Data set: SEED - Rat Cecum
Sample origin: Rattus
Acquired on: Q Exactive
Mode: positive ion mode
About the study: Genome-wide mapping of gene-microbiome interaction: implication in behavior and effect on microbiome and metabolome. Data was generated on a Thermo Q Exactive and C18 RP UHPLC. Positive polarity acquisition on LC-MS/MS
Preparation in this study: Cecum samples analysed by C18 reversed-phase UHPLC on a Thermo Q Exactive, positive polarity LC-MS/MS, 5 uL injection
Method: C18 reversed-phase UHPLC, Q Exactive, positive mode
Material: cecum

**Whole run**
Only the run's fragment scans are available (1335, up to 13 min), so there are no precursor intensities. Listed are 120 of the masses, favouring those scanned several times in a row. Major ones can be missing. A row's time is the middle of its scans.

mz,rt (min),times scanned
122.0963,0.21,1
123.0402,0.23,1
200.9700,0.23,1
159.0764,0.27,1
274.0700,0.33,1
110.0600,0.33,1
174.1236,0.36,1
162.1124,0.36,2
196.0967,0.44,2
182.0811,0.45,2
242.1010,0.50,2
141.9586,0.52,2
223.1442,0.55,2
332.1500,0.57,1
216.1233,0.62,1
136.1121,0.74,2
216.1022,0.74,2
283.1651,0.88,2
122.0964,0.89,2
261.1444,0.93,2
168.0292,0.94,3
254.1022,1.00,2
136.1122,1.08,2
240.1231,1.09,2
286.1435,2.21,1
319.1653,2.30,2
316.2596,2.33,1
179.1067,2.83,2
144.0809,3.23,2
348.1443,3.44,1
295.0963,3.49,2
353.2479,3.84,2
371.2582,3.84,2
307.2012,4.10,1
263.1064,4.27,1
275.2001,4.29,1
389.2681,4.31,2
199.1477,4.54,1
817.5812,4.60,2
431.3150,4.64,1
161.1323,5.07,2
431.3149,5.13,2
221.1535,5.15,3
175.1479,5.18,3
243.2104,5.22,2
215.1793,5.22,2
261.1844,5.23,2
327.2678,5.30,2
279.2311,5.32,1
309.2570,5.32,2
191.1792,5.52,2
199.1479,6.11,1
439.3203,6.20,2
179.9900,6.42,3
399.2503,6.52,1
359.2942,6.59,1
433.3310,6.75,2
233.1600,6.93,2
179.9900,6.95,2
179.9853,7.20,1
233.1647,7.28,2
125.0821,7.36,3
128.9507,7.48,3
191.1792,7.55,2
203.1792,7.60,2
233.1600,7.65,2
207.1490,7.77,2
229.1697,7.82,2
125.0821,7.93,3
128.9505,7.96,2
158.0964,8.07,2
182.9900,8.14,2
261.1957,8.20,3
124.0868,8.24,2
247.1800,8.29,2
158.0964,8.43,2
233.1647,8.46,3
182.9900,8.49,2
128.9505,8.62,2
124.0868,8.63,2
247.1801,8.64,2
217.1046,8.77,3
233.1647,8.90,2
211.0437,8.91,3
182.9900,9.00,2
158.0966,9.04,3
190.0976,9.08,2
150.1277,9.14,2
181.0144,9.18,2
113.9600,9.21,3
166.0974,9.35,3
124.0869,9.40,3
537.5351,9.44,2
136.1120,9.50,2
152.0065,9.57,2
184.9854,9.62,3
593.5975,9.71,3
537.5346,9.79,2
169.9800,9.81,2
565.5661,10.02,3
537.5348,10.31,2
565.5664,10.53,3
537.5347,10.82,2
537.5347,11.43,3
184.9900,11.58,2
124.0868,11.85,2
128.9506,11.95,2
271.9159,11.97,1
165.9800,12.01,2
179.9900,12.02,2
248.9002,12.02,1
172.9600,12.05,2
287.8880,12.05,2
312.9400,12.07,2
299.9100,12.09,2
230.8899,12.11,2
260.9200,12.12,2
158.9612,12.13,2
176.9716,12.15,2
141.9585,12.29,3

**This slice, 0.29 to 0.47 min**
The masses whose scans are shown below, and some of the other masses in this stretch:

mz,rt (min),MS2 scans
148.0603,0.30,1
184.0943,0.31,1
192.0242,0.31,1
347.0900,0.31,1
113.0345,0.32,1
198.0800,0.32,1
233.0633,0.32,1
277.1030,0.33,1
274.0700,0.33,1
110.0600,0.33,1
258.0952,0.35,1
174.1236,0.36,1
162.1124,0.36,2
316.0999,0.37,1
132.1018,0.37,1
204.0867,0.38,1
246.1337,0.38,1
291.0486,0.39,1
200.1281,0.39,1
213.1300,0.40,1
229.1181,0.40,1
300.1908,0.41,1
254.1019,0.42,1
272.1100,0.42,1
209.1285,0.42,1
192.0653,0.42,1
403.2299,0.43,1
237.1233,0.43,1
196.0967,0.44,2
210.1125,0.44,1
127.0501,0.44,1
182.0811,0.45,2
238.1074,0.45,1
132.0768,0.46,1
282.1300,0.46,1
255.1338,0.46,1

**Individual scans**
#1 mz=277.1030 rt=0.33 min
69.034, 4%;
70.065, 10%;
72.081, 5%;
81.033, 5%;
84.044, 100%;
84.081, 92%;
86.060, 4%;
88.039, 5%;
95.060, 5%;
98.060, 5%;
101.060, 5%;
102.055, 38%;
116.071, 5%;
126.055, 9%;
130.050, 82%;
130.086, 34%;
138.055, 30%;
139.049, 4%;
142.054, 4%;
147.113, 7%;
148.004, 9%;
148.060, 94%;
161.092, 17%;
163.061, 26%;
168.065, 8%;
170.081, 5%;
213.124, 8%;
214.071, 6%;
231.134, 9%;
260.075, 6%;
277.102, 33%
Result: C10H16N2O7, [M+H]+: .gamma.-Glutamyl-L-glutamic Acid or an isomer (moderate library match). O=C(O)C(N)CCC(=O)NC(CCC(=O)O)C(=O)O. Belongs to Organic acids and derivatives > Carboxylic acids and derivatives.
Annotated peaks:
  m/z 70.065 C4H8N+
  m/z 84.044 C4H6NO+
  m/z 84.081 C5H10N+
  m/z 102.055 C4H8NO2+
  m/z 130.050 C5H8NO3+
  m/z 130.086 C6H12NO2+
  m/z 148.060 C5H10NO4+
  m/z 168.065 C8H10NO3+
  m/z 214.071 C9H12NO5+ (loss of CH5NO2)
  m/z 277.102 C10H17N2O7+ precursor

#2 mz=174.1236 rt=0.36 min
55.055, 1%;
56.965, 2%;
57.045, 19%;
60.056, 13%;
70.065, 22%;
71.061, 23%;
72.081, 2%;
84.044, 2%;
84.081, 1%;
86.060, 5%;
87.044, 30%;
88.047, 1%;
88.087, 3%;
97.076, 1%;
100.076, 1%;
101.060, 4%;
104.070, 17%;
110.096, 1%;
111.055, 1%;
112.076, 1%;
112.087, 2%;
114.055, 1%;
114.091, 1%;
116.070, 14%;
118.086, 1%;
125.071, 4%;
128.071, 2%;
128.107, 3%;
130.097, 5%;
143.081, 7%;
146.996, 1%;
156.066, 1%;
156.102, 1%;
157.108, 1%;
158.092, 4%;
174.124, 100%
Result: Likely formula C7H15N3O2 ([M+H]+, ion C7H16N3O2+). Confidence 0.93. Likely class: Carboxylic acids and derivatives.
Annotated peaks:
  m/z 57.045 C2H5N2+
  m/z 70.065 C4H8N+
  m/z 71.061 C3H7N2+
  m/z 72.081 C4H10N+
  m/z 84.044 C4H6NO+ (loss of C3H10N2O)
  m/z 84.081 C5H10N+ (loss of C2H6N2O2)
  m/z 86.060 C4H8NO+ (loss of C3H8N2O)
  m/z 87.044 C4H7O2+ (loss of C3H9N3)
  m/z 88.087 C3H10N3+ (loss of C4H6O2)
  m/z 100.076 C5H10NO+ (loss of C2H6N2O)
  m/z 101.060 C5H9O2+ (loss of C2H7N3)
  m/z 104.070 C4H10NO2+ (loss of C3H6N2)
  m/z 112.087 C5H10N3+ (loss of C2H6O2)
  m/z 114.055 C5H8NO2+ (loss of C2H8N2)
  m/z 116.070 C5H10NO2+ (loss of C2H6N2)
  m/z 118.086 C5H12NO2+ (loss of C2H4N2)
  m/z 125.071 C6H9N2O+
  m/z 128.071 C6H10NO2+ (loss of CH6N2)
  m/z 130.097 C5H12N3O+ (loss of C2H4O)
  m/z 143.081 C6H11N2O2+ (loss of CH5N)
  m/z 158.092 C6H12N3O2+ (loss of CH4)
  m/z 174.124 C7H16N3O2+ precursor
Candidates for C7H15N3O2 [M+H]+, with the chance of each:
  CN=C(NC)NCCCC(=O)O (in silico) (21%)
  something else (79%)

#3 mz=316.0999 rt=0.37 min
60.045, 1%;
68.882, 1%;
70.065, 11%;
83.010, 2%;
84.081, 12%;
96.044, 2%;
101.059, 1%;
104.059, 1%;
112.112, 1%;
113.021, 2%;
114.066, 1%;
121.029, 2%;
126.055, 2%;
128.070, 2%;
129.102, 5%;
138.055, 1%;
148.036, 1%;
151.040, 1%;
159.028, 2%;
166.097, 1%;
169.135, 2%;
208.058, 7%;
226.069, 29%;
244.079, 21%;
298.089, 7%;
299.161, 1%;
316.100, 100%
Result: Tentative: N-Acetylmuramic Acid (C11H19NO8, [M+Na]+), CC(=O)NC1C(O)OC(CO)C(O)C1OC(C)C(=O)O, or a close isomer. Belongs to Organic oxygen compounds > Organooxygen compounds.
Annotated peaks:
  m/z 60.045 C2H6NO+
  m/z 83.010 C2H4NaO2+
  m/z 113.021 C3H6NaO3+
  m/z 126.055 C6H8NO2+
  m/z 138.055 C7H8NO2+
  m/z 148.036 C6H7NNaO2+
  m/z 208.058 C8H11NNaO4+
  m/z 226.069 C8H13NNaO5+ (loss of C3H6O3)
  m/z 244.079 C8H15NNaO6+ (loss of C3H4O2)
  m/z 298.089 C11H17NNaO7+ (loss of H2O)
  m/z 316.100 C11H19NNaO8+ precursor

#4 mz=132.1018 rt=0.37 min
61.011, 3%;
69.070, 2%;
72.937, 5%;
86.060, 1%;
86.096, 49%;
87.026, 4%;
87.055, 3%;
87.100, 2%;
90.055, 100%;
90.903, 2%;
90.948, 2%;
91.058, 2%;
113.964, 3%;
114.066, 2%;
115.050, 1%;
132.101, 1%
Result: Likely formula C6H13NO2 ([M+H]+, ion C6H14NO2+). Confidence 0.97. Likely class: Carboxylic acids and derivatives.
Annotated peaks:
  m/z 86.096 C5H12N+ (loss of CH2O2)
  m/z 90.055 C3H8NO2+ (loss of C3H6)
  m/z 132.101 C6H14NO2+ precursor
Candidates for C6H13NO2 [M+H]+, with the chance of each:
  2-(propan-2-ylamino)propanoic acid, CC(C)NC(C)C(=O)O (5%)
  Leucine, CC(C)CC(N)C(=O)O (5%)
  something else (90%)

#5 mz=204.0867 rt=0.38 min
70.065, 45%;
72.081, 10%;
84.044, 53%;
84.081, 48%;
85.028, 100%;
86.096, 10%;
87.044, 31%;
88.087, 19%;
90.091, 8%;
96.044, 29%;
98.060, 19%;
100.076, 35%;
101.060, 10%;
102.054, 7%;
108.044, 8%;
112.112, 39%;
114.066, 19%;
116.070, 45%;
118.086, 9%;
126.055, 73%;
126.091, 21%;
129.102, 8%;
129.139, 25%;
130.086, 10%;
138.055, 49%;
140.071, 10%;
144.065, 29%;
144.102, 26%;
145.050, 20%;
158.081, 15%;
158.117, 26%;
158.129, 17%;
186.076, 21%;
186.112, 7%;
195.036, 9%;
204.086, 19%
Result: Ion formula C8H14NO5+; adduct and structure open. Confidence 0.99.
Annotated peaks:
  m/z 70.065 C4H8N+
  m/z 72.081 C4H10N+
  m/z 84.044 C4H6NO+
  m/z 84.081 C5H10N+
  m/z 85.028 C4H5O2+
  m/z 86.096 C5H12N+
  m/z 87.044 C4H7O2+
  m/z 90.091 C4H12NO+
  m/z 96.044 C5H6NO+
  m/z 98.060 C5H8NO+
  m/z 100.076 C5H10NO+
  m/z 101.060 C5H9O2+
  m/z 102.054 C4H8NO2+
  m/z 108.044 C6H6NO+
  m/z 116.070 C5H10NO2+ (loss of C3H4O3)
  m/z 118.086 C5H12NO2+ (loss of C3H2O3)
  m/z 126.055 C6H8NO2+ (loss of C2H6O3)
  m/z 126.091 C7H12NO+ (loss of CH2O4)
  m/z 130.086 C6H12NO2+ (loss of C2H2O3)
  m/z 138.055 C7H8NO2+
  m/z 140.071 C7H10NO2+ (loss of CH2O2 + H2O)
  m/z 144.065 C6H10NO3+ (loss of C2H4O2)
  m/z 145.050 C6H9O4+ (loss of C2H5NO)
  m/z 158.081 C7H12NO3+ (loss of CH2O2)
  m/z 186.076 C8H12NO4+ (loss of H2O)
  m/z 204.086 C8H14NO5+ precursor

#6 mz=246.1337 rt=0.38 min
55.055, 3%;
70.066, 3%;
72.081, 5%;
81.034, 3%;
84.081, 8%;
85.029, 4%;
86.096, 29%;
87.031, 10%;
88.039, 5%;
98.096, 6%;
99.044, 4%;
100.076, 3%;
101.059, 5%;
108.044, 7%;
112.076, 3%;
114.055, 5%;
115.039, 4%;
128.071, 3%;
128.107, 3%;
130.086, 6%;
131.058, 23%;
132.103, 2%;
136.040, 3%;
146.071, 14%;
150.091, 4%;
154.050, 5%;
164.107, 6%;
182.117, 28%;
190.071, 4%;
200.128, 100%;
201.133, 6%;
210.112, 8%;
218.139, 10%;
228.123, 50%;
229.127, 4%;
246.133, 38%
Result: Ion formula C11H20NO5+; adduct and structure open. Confidence 1.00. Likely class: Carboxylic acids and derivatives.
Annotated peaks:
  m/z 72.081 C4H10N+
  m/z 84.081 C5H10N+
  m/z 86.096 C5H12N+
  m/z 88.039 C3H6NO2+
  m/z 98.096 C6H12N+
  m/z 101.059 C5H9O2+
  m/z 108.044 C6H6NO+
  m/z 114.055 C5H8NO2+
  m/z 115.039 C5H7O3+
  m/z 130.086 C6H12NO2+
  m/z 150.091 C9H12NO+
  m/z 164.107 C10H14NO+
  m/z 182.117 C10H16NO2+ (loss of CH2O2 + H2O)
  m/z 190.071 C7H12NO5+ (loss of C4H8)
  m/z 200.128 C10H18NO3+ (loss of CH2O2)
  m/z 210.112 C11H16NO3+ (loss of 2 H2O)
  m/z 218.139 C10H20NO4+ (loss of CO)
  m/z 228.123 C11H18NO4+ (loss of H2O)
  m/z 246.133 C11H20NO5+ precursor

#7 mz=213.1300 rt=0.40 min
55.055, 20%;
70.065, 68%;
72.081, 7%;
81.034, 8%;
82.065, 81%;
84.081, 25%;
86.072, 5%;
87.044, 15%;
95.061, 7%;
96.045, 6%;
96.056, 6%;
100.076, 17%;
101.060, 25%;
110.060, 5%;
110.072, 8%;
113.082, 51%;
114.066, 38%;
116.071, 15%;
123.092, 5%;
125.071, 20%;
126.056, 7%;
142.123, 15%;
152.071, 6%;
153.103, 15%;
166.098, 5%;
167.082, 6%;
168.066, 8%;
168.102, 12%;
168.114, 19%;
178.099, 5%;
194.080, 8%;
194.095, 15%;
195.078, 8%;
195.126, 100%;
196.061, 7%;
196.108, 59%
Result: By mass alone: 81.034 C5H5O+, 55.055 C4H7+. No confident formula. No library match.

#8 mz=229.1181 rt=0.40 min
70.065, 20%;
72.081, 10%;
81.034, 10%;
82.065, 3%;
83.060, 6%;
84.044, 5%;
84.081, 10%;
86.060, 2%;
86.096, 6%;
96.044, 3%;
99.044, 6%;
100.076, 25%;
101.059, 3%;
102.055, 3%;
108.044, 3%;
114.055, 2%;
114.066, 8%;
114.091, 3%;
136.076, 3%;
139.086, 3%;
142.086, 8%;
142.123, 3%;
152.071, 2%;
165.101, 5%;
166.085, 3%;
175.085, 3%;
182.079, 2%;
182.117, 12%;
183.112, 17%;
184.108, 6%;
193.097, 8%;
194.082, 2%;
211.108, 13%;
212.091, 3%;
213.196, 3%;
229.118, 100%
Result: Ion formula C10H17N2O4+; adduct and structure open. Confidence 0.99.
Annotated peaks:
  m/z 70.065 C4H8N+
  m/z 72.081 C4H10N+
  m/z 81.034 C5H5O+
  m/z 82.065 C5H8N+
  m/z 83.060 C4H7N2+
  m/z 84.044 C4H6NO+
  m/z 84.081 C5H10N+
  m/z 86.060 C4H8NO+
  m/z 86.096 C5H12N+
  m/z 96.044 C5H6NO+
  m/z 99.044 C5H7O2+
  m/z 100.076 C5H10NO+
  m/z 101.059 C5H9O2+
  m/z 102.055 C4H8NO2+
  m/z 108.044 C6H6NO+
  m/z 114.055 C5H8NO2+
  m/z 114.091 C6H12NO+
  m/z 136.076 C8H10NO+ (loss of C2H7NO3)
  m/z 139.086 C7H11N2O+ (loss of C3H6O3)
  m/z 142.086 C7H12NO2+ (loss of C3H5NO2)
  m/z 142.123 C8H16NO+ (loss of C2HNO3)
  m/z 152.071 C8H10NO2+ (loss of C2H7NO2)
  m/z 165.101 C9H13N2O+ (loss of CH2O2 + H2O)
  m/z 166.085 C9H12NO2+ (loss of CH5NO2)
  m/z 193.097 C10H13N2O2+ (loss of 2 H2O)
  m/z 194.082 C10H12NO3+ (loss of H2O + NH3)
  m/z 211.108 C10H15N2O3+ (loss of H2O)
  m/z 212.091 C10H14NO4+ (loss of NH3)
  m/z 229.118 C10H17N2O4+ precursor

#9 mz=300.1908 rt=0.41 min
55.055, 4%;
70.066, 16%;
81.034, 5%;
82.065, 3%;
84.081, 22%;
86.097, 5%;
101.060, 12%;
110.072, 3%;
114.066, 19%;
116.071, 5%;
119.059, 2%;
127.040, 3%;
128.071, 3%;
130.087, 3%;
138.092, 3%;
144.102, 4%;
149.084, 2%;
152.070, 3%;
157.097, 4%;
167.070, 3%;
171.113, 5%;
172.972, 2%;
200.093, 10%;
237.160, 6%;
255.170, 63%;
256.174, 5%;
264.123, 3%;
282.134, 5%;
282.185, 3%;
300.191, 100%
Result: Neutral losses: CH3NO to 255.170. By mass alone: 171.113 C8H15N2O2+, 157.097 C7H13N2O2+, 152.070 C8H10NO2+, 144.102 C7H14NO2+, 130.087 C6H12NO2+, 128.071 C6H10NO2+, 116.071 C5H10NO2+, 114.066 C4H8N3O+, 101.060 C5H9O2+, 86.097 C5H12N+, 84.081 C5H10N+, 81.034 C5H5O+, 70.066 C4H8N+. Commonly read as 84.081 (lysine or pipecolate immonium), 70.066 (proline immonium), though other structures fit. No confident formula. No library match.

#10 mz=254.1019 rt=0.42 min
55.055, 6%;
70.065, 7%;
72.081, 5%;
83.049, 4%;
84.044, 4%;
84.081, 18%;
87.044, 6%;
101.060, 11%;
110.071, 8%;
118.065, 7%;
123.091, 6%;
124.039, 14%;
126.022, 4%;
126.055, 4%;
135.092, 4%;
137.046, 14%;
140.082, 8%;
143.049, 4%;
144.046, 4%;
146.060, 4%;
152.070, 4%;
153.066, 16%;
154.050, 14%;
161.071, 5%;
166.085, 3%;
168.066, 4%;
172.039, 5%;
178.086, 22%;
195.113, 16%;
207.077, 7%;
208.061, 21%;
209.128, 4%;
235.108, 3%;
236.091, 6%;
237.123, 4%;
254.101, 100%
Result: Neutral losses: H2O to 236.091, C2H6O to 208.061. By mass alone: 168.066 C8H10NO3+, 154.050 C7H8NO3+, 137.046 C5H5N4O+, 135.092 C8H11N2+, 126.055 C6H8NO2+, 124.039 C6H6NO2+, 123.091 C7H11N2+, 118.065 C8H8N+, 110.071 C5H8N3+, 101.060 C5H9O2+, 87.044 C4H7O2+, 84.081 C5H10N+, 84.044 C4H6NO+, 83.049 C5H7O+, 72.081 C4H10N+, 70.065 C4H8N+, 55.055 C4H7+. Commonly read as 110.071 (histidine immonium), 84.081 (lysine or pipecolate immonium), 84.044 (glutamate or glutamine fragment), though other structures fit. No confident formula. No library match.

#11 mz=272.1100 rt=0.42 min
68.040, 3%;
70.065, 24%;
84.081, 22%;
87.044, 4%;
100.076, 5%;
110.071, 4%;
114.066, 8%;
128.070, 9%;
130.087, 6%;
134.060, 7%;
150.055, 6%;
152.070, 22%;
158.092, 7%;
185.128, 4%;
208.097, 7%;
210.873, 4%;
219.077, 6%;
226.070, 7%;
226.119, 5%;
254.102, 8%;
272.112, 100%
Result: By mass alone: 128.070 C6H10NO2+, 114.066 C4H8N3O+, 110.071 C5H8N3+, 100.076 C5H10NO+, 87.044 C4H7O2+, 84.081 C5H10N+, 70.065 C4H8N+. Commonly read as 110.071 (histidine immonium), 84.081 (lysine or pipecolate immonium), 70.065 (proline immonium), though other structures fit. Formula candidates: C10H19NNaO6+ 0.40. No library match.

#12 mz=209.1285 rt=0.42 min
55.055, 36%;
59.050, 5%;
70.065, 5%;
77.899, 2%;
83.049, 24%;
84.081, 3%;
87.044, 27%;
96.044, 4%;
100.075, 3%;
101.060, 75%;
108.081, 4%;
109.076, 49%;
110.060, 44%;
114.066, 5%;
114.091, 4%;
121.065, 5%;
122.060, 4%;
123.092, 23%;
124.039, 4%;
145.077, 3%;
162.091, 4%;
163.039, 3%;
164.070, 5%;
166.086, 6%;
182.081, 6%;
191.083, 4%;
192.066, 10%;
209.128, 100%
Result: Ion formula probably C11H17N2O2+. Confidence 0.84.
Annotated peaks:
  m/z 55.055 C4H7+
  m/z 59.050 C3H7O+
  m/z 70.065 C4H8N+
  m/z 83.049 C5H7O+
  m/z 84.081 C5H10N+
  m/z 87.044 C4H7O2+
  m/z 96.044 C5H6NO+
  m/z 101.060 C5H9O2+
  m/z 108.081 C7H10N+
  m/z 109.076 C6H9N2+
  m/z 110.060 C6H8NO+ (loss of C5H9NO)
  m/z 114.091 C6H12NO+ (loss of C5H5NO)
  m/z 121.065 C8H9O+ (loss of C3H8N2O)
  m/z 122.060 C7H8NO+ (loss of C4H9NO)
  m/z 123.092 C7H11N2+ (loss of C4H6O2)
  m/z 124.039 C6H6NO2+ (loss of C5H11N)
  m/z 162.091 C10H12NO+ (loss of CH5NO)
  m/z 164.070 C9H10NO2+ (loss of C2H7N)
  m/z 166.086 C9H12NO2+ (loss of C2H5N)
  m/z 209.128 C11H17N2O2+ precursor

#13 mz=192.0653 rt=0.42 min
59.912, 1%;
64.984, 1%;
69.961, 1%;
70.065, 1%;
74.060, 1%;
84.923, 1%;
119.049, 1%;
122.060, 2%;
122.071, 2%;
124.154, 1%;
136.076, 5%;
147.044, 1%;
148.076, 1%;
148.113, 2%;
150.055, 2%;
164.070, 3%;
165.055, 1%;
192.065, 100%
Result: Ion formula probably C10H10NO3+. Confidence 0.80.
Annotated peaks:
  m/z 119.049 C8H7O+ (loss of C2H3NO2)
  m/z 122.060 C7H8NO+ (loss of C3H2O2)
  m/z 136.076 C8H10NO+ (loss of C2O2)
  m/z 147.044 C9H7O2+ (loss of CH3NO)
  m/z 148.076 C9H10NO+ (loss of CO2)
  m/z 150.055 C8H8NO2+ (loss of C2H2O)
  m/z 164.070 C9H10NO2+ (loss of CO)
  m/z 165.055 C9H9O3+ (loss of HCN)
  m/z 192.065 C10H10NO3+ precursor
Candidates, with the chance of each:
  3-amino-5-hydroxy-7-methylchromen-2-one, Cc1cc(O)c2cc(N)c(=O)oc2c1 as [M+H]+ (9%)
  N-Formyl-tyrosine, O=CNC(Cc1ccc(O)cc1)C(=O)O as [M+H-H2O]+ (7%)
  something else (84%)

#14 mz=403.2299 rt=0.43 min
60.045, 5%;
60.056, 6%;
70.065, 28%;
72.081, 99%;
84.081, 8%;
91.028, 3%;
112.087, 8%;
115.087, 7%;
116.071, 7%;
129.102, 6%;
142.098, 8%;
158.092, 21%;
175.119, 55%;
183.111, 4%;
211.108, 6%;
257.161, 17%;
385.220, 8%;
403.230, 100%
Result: Likely formula C16H30N6O6 ([M+H]+, ion C16H31N6O6+). Confidence 0.99. Likely class: Polypeptides.
Annotated peaks:
  m/z 60.045 C2H6NO+
  m/z 70.065 C4H8N+
  m/z 72.081 C4H10N+
  m/z 84.081 C5H10N+
  m/z 112.087 C5H10N3+
  m/z 115.087 C5H11N2O+
  m/z 116.071 C5H10NO2+
  m/z 129.102 C6H13N2O+
  m/z 142.098 C6H12N3O+
  m/z 158.092 C6H12N3O2+
  m/z 175.119 C6H15N4O2+
  m/z 211.108 C10H15N2O3+
  m/z 257.161 C11H21N4O3+
  m/z 385.220 C16H29N6O5+ (loss of H2O)
  m/z 403.230 C16H31N6O6+ precursor

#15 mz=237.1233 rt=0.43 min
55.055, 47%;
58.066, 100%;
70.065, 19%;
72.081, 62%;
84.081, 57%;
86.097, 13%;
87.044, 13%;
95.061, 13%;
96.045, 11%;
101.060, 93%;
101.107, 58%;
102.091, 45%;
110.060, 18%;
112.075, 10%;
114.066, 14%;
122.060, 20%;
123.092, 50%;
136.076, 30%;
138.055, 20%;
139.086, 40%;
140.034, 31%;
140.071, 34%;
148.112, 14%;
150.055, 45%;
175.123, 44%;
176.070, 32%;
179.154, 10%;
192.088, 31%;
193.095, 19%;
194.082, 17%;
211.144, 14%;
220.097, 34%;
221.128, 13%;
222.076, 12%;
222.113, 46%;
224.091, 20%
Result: Ion formula probably C12H17N2O3+. Another ion of the same compound would help confirm this. Confidence 0.86.
Annotated peaks:
  m/z 55.055 C4H7+
  m/z 58.066 C3H8N+
  m/z 70.065 C4H8N+
  m/z 72.081 C4H10N+
  m/z 84.081 C5H10N+
  m/z 86.097 C5H12N+
  m/z 87.044 C4H7O2+
  m/z 95.061 C5H7N2+
  m/z 96.045 C5H6NO+
  m/z 101.060 C5H9O2+
  m/z 101.107 C5H13N2+
  m/z 102.091 C5H12NO+
  m/z 110.060 C6H8NO+
  m/z 112.075 C6H10NO+
  m/z 122.060 C7H8NO+
  m/z 123.092 C7H11N2+
  m/z 136.076 C8H10NO+
  m/z 138.055 C7H8NO2+ (loss of C5H9NO)
  m/z 139.086 C7H11N2O+ (loss of C5H6O2)
  m/z 140.034 C6H6NO3+ (loss of C6H11N)
  m/z 140.071 C7H10NO2+ (loss of C5H7NO)
  m/z 148.112 C10H14N+ (loss of C2H3NO3)
  m/z 150.055 C8H8NO2+ (loss of C4H9NO)
  m/z 175.123 C11H15N2+ (loss of CH2O3)
  m/z 176.070 C10H10NO2+ (loss of C2H7NO)
  m/z 194.082 C10H12NO3+ (loss of C2H5N)
  m/z 220.097 C12H14NO3+ (loss of NH3)

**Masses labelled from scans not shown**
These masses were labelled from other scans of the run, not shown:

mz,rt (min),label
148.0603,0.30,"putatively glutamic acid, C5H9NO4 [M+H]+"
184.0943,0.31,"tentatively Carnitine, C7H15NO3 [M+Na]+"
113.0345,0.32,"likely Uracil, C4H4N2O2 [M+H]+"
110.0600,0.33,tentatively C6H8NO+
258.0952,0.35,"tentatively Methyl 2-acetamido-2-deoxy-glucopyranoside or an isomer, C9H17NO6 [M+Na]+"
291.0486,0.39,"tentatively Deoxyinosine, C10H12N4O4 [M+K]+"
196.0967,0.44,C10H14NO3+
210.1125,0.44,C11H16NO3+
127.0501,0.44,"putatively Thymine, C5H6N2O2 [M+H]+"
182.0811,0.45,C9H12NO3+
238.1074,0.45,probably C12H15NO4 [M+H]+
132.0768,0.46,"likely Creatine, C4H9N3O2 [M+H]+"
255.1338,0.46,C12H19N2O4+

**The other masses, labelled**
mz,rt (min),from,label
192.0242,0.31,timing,probably [M+2Na-H]+ of the molecule that gives 148.0603 (putatively glutamic acid)
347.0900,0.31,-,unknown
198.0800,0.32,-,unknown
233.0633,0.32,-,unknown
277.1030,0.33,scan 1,"tentatively .gamma.-Glutamyl-L-glutamic Acid or an isomer, C10H16N2O7 [M+H]+"
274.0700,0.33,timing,probably [M+K]+ of the molecule that gives 258.0952 (tentatively Methyl 2-acetamido-2-deoxy-glucopyranoside or an isomer)
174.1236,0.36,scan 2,probably C7H15N3O2 [M+H]+
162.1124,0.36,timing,probably [M+H]+ of the molecule that gives 184.0943 (tentatively Carnitine)
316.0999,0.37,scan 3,"tentatively N-Acetylmuramic Acid or an isomer, C11H19NO8 [M+Na]+"
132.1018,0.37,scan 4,probably C6H13NO2 [M+H]+
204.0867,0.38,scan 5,C8H14NO5+
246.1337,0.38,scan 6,C11H20NO5+
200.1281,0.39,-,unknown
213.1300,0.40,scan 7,unknown
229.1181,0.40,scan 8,C10H17N2O4+
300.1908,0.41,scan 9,unknown
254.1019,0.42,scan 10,unknown
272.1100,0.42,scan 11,unknown
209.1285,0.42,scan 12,tentatively C11H17N2O2+
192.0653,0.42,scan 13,tentatively C10H10NO3+
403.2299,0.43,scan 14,probably C16H30N6O6 [M+H]+
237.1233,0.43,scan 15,tentatively C12H17N2O3+
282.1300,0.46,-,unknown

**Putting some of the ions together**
- At 0.30 min, 2 masses probably come from one molecule, putatively glutamic acid (C5H9NO4): 148.0603 [M+H]+ and 192.0242 [M+2Na-H]+.
- At 0.31 min, 2 masses probably come from one molecule, tentatively Carnitine (C7H15NO3): 184.0943 [M+Na]+ and 162.1124 [M+H]+.
- At 0.35 min, 2 masses probably come from one molecule, tentatively Methyl 2-acetamido-2-deoxy-glucopyranoside or an isomer (C9H17NO6): 258.0952 [M+Na]+ and 274.0700 [M+K]+.